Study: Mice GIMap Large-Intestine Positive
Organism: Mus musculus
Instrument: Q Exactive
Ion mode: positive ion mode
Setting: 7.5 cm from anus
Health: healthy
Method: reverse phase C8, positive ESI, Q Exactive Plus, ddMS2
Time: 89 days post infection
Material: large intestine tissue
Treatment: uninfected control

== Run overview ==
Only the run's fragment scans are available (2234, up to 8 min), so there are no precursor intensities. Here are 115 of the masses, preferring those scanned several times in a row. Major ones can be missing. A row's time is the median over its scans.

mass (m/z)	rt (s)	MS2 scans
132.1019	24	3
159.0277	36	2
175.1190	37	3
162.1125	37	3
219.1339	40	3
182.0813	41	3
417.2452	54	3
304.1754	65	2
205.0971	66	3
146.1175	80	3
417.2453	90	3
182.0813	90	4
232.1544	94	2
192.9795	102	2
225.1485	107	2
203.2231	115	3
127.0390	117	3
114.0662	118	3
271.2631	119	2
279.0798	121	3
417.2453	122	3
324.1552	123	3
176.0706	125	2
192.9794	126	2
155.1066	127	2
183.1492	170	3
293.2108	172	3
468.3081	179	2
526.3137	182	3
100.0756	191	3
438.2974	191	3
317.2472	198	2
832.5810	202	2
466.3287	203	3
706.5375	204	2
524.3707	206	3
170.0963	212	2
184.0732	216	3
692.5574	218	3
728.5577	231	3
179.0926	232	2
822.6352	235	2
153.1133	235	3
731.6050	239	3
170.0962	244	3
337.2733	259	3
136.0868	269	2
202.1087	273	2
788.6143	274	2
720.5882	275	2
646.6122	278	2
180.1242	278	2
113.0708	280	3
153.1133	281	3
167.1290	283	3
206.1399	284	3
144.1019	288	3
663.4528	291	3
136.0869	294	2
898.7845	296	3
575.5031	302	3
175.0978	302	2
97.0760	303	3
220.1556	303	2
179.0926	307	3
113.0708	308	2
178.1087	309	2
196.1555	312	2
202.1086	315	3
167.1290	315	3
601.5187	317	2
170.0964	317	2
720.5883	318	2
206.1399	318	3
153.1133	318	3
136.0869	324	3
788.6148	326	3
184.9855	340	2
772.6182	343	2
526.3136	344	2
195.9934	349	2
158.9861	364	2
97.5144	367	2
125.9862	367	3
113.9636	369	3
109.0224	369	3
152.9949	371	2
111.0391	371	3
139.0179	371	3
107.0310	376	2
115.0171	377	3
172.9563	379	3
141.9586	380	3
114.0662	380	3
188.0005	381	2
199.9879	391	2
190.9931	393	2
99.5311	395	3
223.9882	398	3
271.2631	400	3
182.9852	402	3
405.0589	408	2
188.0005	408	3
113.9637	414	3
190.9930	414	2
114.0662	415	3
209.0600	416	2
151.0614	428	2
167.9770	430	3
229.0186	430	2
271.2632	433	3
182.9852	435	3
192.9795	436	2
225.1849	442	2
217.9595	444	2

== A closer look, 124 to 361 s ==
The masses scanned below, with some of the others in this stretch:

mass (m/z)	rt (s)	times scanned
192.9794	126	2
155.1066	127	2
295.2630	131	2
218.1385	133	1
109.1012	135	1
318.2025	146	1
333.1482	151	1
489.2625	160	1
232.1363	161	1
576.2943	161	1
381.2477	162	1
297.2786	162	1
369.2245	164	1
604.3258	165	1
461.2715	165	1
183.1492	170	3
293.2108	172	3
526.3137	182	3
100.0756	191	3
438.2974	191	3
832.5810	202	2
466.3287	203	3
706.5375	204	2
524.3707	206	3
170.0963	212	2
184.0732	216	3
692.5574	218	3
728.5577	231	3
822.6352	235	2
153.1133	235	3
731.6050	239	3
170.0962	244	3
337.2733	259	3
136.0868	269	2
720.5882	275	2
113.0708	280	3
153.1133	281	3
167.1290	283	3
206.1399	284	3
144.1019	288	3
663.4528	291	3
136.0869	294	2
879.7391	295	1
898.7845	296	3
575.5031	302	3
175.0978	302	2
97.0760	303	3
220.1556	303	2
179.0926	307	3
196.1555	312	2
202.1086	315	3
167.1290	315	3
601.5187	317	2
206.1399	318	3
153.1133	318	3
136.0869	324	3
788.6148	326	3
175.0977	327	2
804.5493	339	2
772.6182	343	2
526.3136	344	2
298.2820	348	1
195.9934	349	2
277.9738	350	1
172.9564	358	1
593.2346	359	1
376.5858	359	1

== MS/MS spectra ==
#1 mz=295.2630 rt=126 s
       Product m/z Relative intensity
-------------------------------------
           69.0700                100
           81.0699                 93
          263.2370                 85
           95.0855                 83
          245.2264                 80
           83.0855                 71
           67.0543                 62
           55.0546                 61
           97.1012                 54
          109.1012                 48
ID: [M+H-H2O]+ of FA 18:1;O methyl ester, C19H36O3; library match, given at the level the spectrum supports. Belongs to fatty acid ester.
Annotated peaks:
55.0546 C4H7+
67.0543 C5H7+
69.0700 C5H9+
81.0699 C6H9+
83.0855 C6H11+
95.0855 C7H11+
97.1012 C7H13+ loss of C12H22O2
109.1012 C8H13+ loss of C11H22O2
245.2264 C18H29+
263.2370 C18H31O+ loss of CH4O

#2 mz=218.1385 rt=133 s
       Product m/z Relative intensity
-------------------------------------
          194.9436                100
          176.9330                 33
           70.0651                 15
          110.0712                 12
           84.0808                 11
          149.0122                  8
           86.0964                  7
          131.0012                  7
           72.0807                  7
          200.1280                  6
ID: The ion is C10H20NO4+. A better scan would help confirm this. Much of the strong signal is not assigned to this ion.

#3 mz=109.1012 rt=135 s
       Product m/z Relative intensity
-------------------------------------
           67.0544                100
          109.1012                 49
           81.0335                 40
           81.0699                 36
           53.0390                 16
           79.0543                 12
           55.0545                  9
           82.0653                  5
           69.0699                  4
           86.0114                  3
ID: The ion is C8H13+.
Annotated peaks:
53.0390 C4H5+ loss of C4H8
55.0545 C4H7+ loss of C4H6
67.0544 C5H7+ loss of C3H6
79.0543 C6H7+ loss of C2H6
81.0699 C6H9+ loss of C2H4
109.1012 C8H13+ precursor

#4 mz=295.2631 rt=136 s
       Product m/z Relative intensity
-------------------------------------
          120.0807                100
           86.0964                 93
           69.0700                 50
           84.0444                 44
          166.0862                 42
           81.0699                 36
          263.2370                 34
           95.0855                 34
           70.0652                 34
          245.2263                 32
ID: Mass differences fit CH4O to 263.2370. By mass alone: 95.0855 C7H11+, 86.0964 C5H12N+, 84.0444 C4H6NO+, 81.0699 C6H9+, 70.0652 C4H8N+, 69.0700 C5H9+. No confident formula. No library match.

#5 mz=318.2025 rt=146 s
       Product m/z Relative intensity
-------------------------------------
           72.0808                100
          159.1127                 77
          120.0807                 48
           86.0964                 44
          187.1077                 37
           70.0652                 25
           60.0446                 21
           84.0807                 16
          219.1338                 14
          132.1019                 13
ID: Ion C14H28N3O5+, likely [M+H]+ of C14H27N3O5; structure open. Likely class: Carboxylic acids and derivatives.
Ranked candidates for C14H27N3O5 [M+H]+:
Ser-Val-Ile, CCC(C)C(NC(=O)C(NC(=O)C(N)CO)C(C)C)C(=O)O 20%
Ser-Val-Leu, CC(C)CC(NC(=O)C(NC(=O)C(N)CO)C(C)C)C(=O)O 15%
Ser-Leu-Val, CC(C)CC(NC(=O)C(N)CO)C(=O)NC(C(=O)O)C(C)C 7%
something else 58%
Annotated peaks:
60.0446 C2H6NO+
70.0652 C4H8N+
72.0808 C4H10N+
84.0807 C5H10N+
86.0964 C5H12N+
120.0807 C8H10N+
132.1019 C6H14NO2+ loss of C8H14N2O3
159.1127 C7H15N2O2+ loss of C7H13NO3
187.1077 C8H15N2O3+ loss of C6H13NO2
219.1338 C9H19N2O4+ loss of C5H9NO

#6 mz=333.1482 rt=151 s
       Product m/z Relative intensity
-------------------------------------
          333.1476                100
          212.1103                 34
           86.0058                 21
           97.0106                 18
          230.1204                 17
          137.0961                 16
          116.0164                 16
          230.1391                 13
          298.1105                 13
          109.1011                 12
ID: Best ion formula, uncertain: C14H25N2O5S+.
Annotated peaks:
86.0058 C3H4NS+
97.0106 C5H5S+
109.1011 C8H13+
116.0164 C4H6NOS+
137.0961 C9H13O+ loss of C5H12N2O4S
212.1103 C11H18NOS+ loss of C3H7NO4
230.1204 C11H20NO2S+ loss of C3H5NO3
230.1391 C11H20NO4+ loss of C3H5NOS
298.1105 C14H20NO4S+ loss of H2O + NH3
333.1476 C14H25N2O5S+ precursor

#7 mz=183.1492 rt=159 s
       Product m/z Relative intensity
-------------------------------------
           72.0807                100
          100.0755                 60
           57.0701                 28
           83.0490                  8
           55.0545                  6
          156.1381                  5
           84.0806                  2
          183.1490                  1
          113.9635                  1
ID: The ion is C10H19N2O+.
Annotated peaks:
55.0545 C4H7+ loss of C6H12N2O
57.0701 C4H9+ loss of C6H10N2O
72.0807 C4H10N+ loss of C6H9NO
83.0490 C5H7O+ loss of C5H12N2
100.0755 C5H10NO+ loss of C5H9N
156.1381 C9H18NO+ loss of HCN
183.1490 C10H19N2O+ precursor

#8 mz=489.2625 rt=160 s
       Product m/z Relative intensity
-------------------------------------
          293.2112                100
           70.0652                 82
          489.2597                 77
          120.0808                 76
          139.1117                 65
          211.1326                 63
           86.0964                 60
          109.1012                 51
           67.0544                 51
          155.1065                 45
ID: Formula candidates: C23H41N2O7S+ 0.81. If right, neutral C23H40N2O7S, [M+H]+. Assuming C23H41N2O7S+: peaks explained: 293.2112 C18H29O3+, 211.1326 C12H19O3+, 155.1065 C9H15O2+, 139.1117 C9H15O+, 120.0808 C8H10N+, 109.1012 C8H13+, 86.0964 C5H12N+, 70.0652 C4H8N+, 67.0544 C5H7+. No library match.

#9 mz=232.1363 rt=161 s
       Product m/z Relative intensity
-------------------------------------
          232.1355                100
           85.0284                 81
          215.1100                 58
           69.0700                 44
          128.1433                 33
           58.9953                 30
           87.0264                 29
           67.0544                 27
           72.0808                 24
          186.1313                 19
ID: Tentatively 2-heptyl-1,3-thiazolidine-4-carboxylic acid, CCCCCCCC1NC(C(=O)O)CS1 (C11H21NO2S, [M+H]+). Likely class: Carboxylic acids and derivatives.
Ranked candidates for C11H21NO2S [M+H]+:
2-heptyl-1,3-thiazolidine-4-carboxylic acid, CCCCCCCC1NC(C(=O)O)CS1 64%
2-heptan-3-yl-1,3-thiazolidine-4-carboxylic acid, CCCCC(CC)C1NC(C(=O)O)CS1 3%
something else 33%
Annotated peaks:
58.9953 C2H3S+ loss of C9H19NO2
67.0544 C5H7+ loss of C6H15NO2S
69.0700 C5H9+ loss of C6H13NO2S
72.0808 C4H10N+ loss of C7H12O2S
85.0284 C4H5O2+ loss of C7H17NS
87.0264 C4H7S+ loss of C7H15NO2
128.1433 C8H18N+ loss of C3H4O2S
186.1313 C10H20NS+ loss of CH2O2
215.1100 C11H19O2S+ loss of NH3
232.1355 C11H22NO2S+ precursor

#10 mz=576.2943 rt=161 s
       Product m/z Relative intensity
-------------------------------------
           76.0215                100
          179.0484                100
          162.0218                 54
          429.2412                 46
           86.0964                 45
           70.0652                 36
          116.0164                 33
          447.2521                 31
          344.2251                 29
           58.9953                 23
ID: Best ion formula, uncertain: C26H46N3O9S+.
Annotated peaks:
58.9953 C2H3S+
70.0652 C4H8N+
76.0215 C2H6NS+
86.0964 C5H12N+
116.0164 C4H6NOS+
162.0218 C5H8NO3S+
344.2251 C18H34NO3S+
429.2412 C21H37N2O5S+ loss of C5H9NO4
447.2521 C21H39N2O6S+ loss of C5H7NO3

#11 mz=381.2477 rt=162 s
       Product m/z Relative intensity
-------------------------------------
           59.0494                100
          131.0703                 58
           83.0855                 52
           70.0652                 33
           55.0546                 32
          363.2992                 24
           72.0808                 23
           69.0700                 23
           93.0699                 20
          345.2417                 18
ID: By mass alone: 131.0703 C6H11O3+, 93.0699 C7H9+, 83.0855 C6H11+, 72.0808 C4H10N+, 70.0652 C4H8N+, 69.0700 C5H9+, 59.0494 C3H7O+, 55.0546 C4H7+. No confident formula. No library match.

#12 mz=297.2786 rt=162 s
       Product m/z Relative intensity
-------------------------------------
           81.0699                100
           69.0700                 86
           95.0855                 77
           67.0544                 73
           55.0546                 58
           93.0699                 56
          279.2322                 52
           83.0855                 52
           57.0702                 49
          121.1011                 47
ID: By mass alone: 95.0855 C7H11+, 93.0699 C7H9+, 83.0855 C6H11+, 81.0699 C6H9+, 69.0700 C5H9+, 67.0544 C5H7+, 57.0702 C4H9+, 55.0546 C4H7+. No confident formula. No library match.

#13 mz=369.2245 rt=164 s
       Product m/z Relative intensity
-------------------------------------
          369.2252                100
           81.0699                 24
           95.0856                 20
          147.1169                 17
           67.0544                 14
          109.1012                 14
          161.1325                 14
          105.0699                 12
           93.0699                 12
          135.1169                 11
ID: By mass alone: 161.1325 C12H17+, 147.1169 C11H15+, 135.1169 C10H15+, 109.1012 C8H13+, 105.0699 C8H9+, 95.0856 C7H11+, 93.0699 C7H9+, 81.0699 C6H9+, 67.0544 C5H7+. No confident formula. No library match.

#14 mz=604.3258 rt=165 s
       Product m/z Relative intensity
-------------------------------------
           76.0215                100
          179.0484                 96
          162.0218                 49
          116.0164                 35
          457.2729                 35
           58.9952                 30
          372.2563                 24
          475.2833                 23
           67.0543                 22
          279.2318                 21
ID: Ion C28H50N3O9S+, likely [M+H]+ of C28H49N3O9S; structure open. Likely class: Carboxylic acids and derivatives.
Annotated peaks:
58.9952 C2H3S+
67.0543 C5H7+
76.0215 C2H6NS+
116.0164 C4H6NOS+
162.0218 C5H8NO3S+
279.2318 C18H31O2+
372.2563 C20H38NO3S+
457.2729 C23H41N2O5S+ loss of C5H9NO4
475.2833 C23H43N2O6S+ loss of C5H7NO3

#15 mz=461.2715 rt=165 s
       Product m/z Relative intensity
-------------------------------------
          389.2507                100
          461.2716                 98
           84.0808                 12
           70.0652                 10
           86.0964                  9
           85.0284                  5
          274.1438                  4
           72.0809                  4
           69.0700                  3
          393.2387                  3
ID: By mass alone: 86.0964 C5H12N+, 85.0284 C4H5O2+, 84.0808 C5H10N+, 70.0652 C4H8N+. No confident formula. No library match.

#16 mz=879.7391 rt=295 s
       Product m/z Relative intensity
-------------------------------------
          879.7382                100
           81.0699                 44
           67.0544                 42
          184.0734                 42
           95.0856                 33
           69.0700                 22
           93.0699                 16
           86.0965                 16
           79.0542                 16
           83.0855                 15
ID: By mass alone: 95.0856 C7H11+, 93.0699 C7H9+, 86.0965 C5H12N+, 83.0855 C6H11+, 81.0699 C6H9+, 79.0542 C6H7+, 69.0700 C5H9+, 67.0544 C5H7+. No confident formula. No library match.

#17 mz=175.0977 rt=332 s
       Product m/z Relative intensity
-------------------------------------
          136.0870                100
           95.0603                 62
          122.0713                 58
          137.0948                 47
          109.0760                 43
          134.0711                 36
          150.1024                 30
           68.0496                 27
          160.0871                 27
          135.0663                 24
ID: The ion is C9H11N4+. A better scan would help confirm this.
Annotated peaks:
68.0496 C4H6N+ loss of C5H5N3
95.0603 C5H7N2+ loss of C4H4N2
109.0760 C6H9N2+ loss of C3H2N2
122.0713 C6H8N3+ loss of C3H3N
134.0711 C7H8N3+ loss of C2H3N
135.0663 C6H7N4+ loss of C3H4
136.0870 C7H10N3+ loss of C2HN

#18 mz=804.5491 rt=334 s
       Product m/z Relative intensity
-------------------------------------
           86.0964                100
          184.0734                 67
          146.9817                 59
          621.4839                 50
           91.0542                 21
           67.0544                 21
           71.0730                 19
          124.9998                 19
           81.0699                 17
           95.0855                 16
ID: Ion C44H80NNaO8P+, likely [M+Na]+ of C44H80NO8P; structure open. Likely class: Glycerophospholipids.
Annotated peaks:
67.0544 C5H7+
81.0699 C6H9+
86.0964 C5H12N+
91.0542 C7H7+
95.0855 C7H11+
146.9817 C2H5NaO4P+

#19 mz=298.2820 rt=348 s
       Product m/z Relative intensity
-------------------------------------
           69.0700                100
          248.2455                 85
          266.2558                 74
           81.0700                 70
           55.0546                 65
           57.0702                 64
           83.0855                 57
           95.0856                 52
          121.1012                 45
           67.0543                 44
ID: A weak lead: FA 18:1 methyl ester, C19H36O2, [M+H]+. What was isolated is the M+1 isotope of that ion.

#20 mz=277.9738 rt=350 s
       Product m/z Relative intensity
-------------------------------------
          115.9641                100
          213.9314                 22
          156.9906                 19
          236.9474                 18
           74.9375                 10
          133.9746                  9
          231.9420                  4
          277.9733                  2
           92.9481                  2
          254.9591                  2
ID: Likely inorganic or metal-containing ion.

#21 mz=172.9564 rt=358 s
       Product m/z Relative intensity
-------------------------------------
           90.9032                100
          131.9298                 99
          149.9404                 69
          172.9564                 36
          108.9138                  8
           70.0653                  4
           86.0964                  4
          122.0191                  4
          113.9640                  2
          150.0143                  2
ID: Likely inorganic or metal-containing ion.

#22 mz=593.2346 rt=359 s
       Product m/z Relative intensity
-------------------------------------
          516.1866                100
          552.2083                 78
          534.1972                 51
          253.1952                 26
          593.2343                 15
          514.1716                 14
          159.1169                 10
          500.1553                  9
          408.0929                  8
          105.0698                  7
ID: By mass alone: 159.1169 C12H15+, 105.0698 C8H9+. Formula candidates: C28H37N2O12+ 0.18. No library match.

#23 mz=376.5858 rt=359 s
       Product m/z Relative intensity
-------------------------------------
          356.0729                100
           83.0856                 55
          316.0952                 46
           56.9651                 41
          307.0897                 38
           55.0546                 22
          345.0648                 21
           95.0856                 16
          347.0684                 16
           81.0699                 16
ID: By mass alone: 95.0856 C7H11+, 83.0856 C6H11+, 81.0699 C6H9+, 55.0546 C4H7+. No confident formula. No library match.

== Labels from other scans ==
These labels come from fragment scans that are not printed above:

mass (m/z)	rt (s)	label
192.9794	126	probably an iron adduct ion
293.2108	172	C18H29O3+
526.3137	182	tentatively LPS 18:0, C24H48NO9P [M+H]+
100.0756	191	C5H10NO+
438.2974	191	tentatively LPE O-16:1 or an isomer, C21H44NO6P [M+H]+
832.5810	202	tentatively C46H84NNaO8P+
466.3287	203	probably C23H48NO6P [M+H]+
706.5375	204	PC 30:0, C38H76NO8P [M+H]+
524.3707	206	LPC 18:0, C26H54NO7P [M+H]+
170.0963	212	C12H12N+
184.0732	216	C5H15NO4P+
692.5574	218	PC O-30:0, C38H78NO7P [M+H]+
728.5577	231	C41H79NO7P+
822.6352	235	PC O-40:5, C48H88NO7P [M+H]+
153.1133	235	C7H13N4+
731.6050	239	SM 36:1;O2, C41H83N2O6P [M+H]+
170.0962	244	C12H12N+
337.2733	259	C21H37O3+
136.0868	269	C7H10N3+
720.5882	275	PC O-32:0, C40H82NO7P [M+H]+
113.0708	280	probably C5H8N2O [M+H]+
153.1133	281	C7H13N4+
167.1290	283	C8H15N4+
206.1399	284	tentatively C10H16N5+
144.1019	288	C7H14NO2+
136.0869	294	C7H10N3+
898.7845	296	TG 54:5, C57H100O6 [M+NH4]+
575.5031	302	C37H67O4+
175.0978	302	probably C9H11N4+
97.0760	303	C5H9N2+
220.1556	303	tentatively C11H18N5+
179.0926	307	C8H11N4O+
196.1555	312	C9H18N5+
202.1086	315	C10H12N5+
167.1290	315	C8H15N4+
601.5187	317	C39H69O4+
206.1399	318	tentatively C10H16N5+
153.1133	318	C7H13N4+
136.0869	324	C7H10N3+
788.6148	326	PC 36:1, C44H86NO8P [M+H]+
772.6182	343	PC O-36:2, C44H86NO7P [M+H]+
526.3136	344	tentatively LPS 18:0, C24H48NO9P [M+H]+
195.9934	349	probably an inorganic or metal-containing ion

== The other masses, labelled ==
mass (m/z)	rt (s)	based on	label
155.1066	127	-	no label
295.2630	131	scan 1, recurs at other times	putatively FA 18:1;O methyl ester, C19H36O3 [M+H-H2O]+ (perhaps background, or a peak's tail)
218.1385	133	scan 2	probably C10H20NO4+ (the spectrum may be mixed)
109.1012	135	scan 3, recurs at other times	C8H13+ (perhaps background, or a peak's tail)
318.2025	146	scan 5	probably C14H27N3O5 [M+H]+
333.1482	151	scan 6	tentatively C14H25N2O5S+
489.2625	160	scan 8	no label
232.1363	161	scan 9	tentatively 2-heptyl-1,3-thiazolidine-4-carboxylic acid, C11H21NO2S [M+H]+
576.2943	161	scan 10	tentatively C26H46N3O9S+
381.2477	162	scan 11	no label
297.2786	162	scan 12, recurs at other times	no label (perhaps background, or a peak's tail)
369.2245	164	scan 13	no label
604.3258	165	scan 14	probably C28H49N3O9S [M+H]+
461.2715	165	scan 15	no label
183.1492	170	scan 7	C10H19N2O+
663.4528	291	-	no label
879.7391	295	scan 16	no label
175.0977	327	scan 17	probably C9H11N4+
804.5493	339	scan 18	probably C44H80NO8P [M+Na]+
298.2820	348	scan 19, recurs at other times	perhaps an isotope peak of C19H37O2+ (perhaps background, or a peak's tail)
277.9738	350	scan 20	probably an inorganic or metal-containing ion
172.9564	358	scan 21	probably an inorganic or metal-containing ion
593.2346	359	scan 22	no label
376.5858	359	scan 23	no label